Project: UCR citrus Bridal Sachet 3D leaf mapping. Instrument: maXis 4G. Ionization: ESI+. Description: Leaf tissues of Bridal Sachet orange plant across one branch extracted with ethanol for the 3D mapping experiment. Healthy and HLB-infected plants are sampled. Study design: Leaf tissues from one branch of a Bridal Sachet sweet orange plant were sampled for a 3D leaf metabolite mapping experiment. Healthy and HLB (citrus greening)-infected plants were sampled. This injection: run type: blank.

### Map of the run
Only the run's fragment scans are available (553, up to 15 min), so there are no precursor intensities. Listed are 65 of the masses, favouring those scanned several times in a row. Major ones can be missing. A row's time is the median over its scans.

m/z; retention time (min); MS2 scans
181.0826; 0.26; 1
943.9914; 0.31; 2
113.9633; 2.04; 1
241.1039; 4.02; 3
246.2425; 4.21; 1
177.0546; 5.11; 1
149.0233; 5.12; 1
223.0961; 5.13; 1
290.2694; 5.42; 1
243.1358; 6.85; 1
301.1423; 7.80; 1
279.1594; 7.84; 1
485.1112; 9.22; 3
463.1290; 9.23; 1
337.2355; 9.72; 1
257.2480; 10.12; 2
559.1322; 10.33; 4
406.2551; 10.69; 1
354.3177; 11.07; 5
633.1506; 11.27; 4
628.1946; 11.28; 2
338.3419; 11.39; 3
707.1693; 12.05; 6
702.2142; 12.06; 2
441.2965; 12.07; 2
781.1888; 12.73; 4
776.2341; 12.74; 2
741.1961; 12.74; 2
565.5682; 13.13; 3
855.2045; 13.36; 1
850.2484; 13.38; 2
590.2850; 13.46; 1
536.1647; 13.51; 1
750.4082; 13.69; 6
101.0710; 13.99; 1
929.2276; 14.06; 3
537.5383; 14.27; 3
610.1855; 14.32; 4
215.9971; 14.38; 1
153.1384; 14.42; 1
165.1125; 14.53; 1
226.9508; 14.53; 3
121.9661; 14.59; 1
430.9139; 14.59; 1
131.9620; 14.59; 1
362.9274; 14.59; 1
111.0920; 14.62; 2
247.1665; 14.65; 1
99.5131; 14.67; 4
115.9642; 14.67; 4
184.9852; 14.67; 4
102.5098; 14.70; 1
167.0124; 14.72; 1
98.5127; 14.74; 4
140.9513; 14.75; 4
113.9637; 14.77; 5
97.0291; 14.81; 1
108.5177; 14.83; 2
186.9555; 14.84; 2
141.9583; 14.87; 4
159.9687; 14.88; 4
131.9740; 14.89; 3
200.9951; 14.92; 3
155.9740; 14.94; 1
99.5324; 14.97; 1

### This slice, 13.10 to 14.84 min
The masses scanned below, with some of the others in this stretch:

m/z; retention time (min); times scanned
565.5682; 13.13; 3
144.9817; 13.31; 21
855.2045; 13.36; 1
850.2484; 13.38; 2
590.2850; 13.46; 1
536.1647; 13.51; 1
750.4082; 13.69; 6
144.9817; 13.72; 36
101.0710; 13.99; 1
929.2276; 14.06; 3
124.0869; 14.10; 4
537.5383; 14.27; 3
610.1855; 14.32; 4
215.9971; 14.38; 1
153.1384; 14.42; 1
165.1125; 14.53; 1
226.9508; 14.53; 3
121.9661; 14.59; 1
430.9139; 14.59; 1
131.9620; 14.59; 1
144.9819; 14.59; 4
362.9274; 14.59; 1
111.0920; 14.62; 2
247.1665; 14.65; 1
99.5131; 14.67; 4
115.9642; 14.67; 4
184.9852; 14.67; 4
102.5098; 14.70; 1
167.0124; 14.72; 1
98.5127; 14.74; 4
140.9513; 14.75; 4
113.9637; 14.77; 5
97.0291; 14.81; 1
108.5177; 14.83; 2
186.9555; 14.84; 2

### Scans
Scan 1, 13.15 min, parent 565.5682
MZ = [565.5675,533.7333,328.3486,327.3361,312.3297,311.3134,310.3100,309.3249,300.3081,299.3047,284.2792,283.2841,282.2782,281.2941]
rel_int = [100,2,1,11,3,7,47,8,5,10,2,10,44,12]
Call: Likely N-[2-(hexadecanoylamino)ethyl]octadecanamide, CCCCCCCCCCCCCCCCCC(=O)NCCNC(=O)CCCCCCCCCCCCCCC or a close isomer (C36H72N2O2, [M+H]+). (p = 0.73). Likely class: Fatty Acyls.
Annotated peaks:
- 565.5675 C36H73N2O2+ (precursor)
- 327.3361 C20H43N2O+
- 310.3100 C20H40NO+
- 309.3249 C20H41N2+
- 299.3047 C18H39N2O+
- 282.2782 C18H36NO+
- 281.2941 C18H37N2+

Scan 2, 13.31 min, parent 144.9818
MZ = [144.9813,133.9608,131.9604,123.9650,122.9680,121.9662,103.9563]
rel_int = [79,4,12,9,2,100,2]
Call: Likely inorganic or metal-containing ion. (p = 0.80)

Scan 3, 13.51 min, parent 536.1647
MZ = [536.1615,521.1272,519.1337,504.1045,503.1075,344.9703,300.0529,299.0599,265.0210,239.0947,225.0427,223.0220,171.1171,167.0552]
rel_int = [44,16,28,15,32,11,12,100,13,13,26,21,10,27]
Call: Likely siloxane background ion. This scan alone may not settle the call. (p = 0.93)

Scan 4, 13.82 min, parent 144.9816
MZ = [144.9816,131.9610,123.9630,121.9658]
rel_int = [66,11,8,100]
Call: Likely inorganic or metal-containing ion. (p = 0.80)

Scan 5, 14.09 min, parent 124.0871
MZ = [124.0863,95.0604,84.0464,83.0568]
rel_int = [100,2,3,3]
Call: Ion formula probably C6H10N3+.

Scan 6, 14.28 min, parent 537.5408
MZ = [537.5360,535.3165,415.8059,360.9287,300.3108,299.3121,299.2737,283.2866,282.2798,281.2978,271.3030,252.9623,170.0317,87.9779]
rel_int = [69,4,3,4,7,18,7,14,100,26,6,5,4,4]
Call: [M+H]+ of C34H68N2O2; a weak lead is N-[2-(hexadecanoylamino)ethyl]hexadecanamide, CCCCCCCCCCCCCCCC(=O)NCCNC(=O)CCCCCCCCCCCCCCC or something close to it. (p = 0.64). Likely class: Fatty Acyls.
Annotated peaks:
- 537.5360 C34H69N2O2+ (precursor)
- 282.2798 C18H36NO+

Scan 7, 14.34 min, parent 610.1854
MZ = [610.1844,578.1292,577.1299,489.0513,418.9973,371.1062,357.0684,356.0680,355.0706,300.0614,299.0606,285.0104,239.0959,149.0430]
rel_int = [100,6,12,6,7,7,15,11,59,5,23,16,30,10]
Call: Likely siloxane background ion. This scan alone may not settle the call. (p = 0.93)

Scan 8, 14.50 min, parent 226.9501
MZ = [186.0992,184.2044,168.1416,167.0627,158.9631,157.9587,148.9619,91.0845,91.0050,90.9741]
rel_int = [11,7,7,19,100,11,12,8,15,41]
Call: Likely salt cluster ion. (p = 0.97)

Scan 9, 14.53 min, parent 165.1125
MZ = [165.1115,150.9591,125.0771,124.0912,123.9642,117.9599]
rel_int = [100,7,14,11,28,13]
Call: Ion formula probably C8H13N4+. This scan alone may not settle the call.

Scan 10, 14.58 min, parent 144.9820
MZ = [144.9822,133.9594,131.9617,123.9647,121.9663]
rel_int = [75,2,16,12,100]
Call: Likely inorganic or metal-containing ion. (p = 0.80)

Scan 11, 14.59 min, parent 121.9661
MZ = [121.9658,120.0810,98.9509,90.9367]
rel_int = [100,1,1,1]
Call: Likely inorganic or metal-containing ion. This scan alone may not settle the call. (p = 0.78)

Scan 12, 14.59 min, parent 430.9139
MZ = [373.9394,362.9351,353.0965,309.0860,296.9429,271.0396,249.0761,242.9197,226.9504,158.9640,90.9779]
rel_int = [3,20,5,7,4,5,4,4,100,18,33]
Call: Likely salt cluster ion. (p = 0.80)

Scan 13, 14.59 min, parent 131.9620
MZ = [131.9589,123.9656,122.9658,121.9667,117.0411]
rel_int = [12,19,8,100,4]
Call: Likely inorganic or metal-containing ion. This scan alone may not settle the call. (p = 0.78)

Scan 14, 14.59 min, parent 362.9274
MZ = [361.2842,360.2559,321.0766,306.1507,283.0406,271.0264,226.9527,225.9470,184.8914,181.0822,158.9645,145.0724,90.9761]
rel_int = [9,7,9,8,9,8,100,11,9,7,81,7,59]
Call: Likely salt cluster ion. (p = 0.80)

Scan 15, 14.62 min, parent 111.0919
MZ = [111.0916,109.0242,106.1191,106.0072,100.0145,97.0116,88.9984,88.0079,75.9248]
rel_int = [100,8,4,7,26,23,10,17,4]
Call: Ion formula probably C6H11N2+. This scan alone may not settle the call.

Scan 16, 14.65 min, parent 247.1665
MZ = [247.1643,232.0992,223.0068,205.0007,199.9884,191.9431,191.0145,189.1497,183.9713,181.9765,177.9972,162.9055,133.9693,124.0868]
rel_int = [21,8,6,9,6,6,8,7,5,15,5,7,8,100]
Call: Ion formula C12H19N6+; adduct and structure open. This scan alone may not settle the call. (p = 0.97).
Annotated peaks:
- 247.1643 C12H19N6+ (precursor)
- 124.0868 C6H10N3+

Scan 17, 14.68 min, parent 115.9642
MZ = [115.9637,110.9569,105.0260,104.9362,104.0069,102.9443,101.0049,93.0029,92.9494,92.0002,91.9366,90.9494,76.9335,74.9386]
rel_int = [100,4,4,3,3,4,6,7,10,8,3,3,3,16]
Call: Likely inorganic or metal-containing ion. This scan alone may not settle the call. (p = 0.78)

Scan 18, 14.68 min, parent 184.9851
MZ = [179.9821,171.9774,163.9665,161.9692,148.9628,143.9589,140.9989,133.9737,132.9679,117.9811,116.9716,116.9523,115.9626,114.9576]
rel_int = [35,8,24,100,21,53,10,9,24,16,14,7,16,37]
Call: Likely inorganic or metal-containing ion. (p = 0.80)

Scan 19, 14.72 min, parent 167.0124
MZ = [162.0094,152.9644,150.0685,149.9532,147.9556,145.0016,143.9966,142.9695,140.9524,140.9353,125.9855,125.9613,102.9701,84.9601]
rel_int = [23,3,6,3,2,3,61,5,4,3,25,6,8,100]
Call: Likely inorganic or metal-containing ion. (p = 0.80)

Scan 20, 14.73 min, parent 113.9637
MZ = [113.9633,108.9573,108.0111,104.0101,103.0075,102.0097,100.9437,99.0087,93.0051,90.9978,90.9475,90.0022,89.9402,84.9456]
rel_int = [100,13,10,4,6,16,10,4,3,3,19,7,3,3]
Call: Reads as iron adduct ion (FeC2H4NO+). This scan alone may not settle the call. (p = 0.94)

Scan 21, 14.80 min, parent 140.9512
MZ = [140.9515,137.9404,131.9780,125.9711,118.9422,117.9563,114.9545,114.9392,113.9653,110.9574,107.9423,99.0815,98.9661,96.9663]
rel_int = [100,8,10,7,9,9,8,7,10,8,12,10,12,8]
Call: Likely inorganic or metal-containing ion. This scan alone may not settle the call. (p = 0.65)

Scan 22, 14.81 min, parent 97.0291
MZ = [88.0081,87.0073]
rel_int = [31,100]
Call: Ion formula probably C5H5O2+. This scan alone may not settle the call. Some main peaks are unassigned, so the spectrum may be mixed.

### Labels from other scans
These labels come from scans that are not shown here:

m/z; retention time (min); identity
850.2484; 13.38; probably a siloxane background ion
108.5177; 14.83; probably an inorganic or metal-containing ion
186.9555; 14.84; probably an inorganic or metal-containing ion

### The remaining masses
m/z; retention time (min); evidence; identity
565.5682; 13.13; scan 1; likely N-[2-(hexadecanoylamino)ethyl]octadecanamide or an isomer, C36H72N2O2 [M+H]+, usually a lab contaminant
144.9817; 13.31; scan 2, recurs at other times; probably an inorganic or metal-containing ion (perhaps background, or a peak's tail)
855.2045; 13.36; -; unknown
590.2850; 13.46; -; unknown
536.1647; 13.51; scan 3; probably a siloxane background ion
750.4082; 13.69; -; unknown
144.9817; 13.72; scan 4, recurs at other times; probably an inorganic or metal-containing ion (perhaps background, or a peak's tail)
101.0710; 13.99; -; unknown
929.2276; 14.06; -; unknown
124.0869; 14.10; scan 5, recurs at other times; tentatively C6H10N3+ (perhaps background, or a peak's tail)
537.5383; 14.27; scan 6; tentatively N-[2-(hexadecanoylamino)ethyl]hexadecanamide or an isomer, C34H68N2O2 [M+H]+, usually a lab contaminant
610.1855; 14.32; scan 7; probably a siloxane background ion
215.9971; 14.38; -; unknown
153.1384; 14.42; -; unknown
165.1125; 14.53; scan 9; tentatively C8H13N4+
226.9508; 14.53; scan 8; probably a salt cluster ion
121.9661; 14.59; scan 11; probably an inorganic or metal-containing ion
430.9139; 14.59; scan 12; probably a salt cluster ion
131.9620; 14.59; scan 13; probably an inorganic or metal-containing ion
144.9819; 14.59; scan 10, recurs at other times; probably an inorganic or metal-containing ion (perhaps background, or a peak's tail)
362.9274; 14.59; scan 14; probably a salt cluster ion
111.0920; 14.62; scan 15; tentatively C6H11N2+
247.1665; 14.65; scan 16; probably C12H19N6+
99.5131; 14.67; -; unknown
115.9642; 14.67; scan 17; probably an inorganic or metal-containing ion
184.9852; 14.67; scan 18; probably an inorganic or metal-containing ion
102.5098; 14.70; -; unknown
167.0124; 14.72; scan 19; probably an inorganic or metal-containing ion
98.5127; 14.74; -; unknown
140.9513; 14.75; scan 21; probably an inorganic or metal-containing ion
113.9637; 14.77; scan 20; probably an iron adduct ion
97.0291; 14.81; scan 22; tentatively C5H5O2+ (the spectrum may be mixed)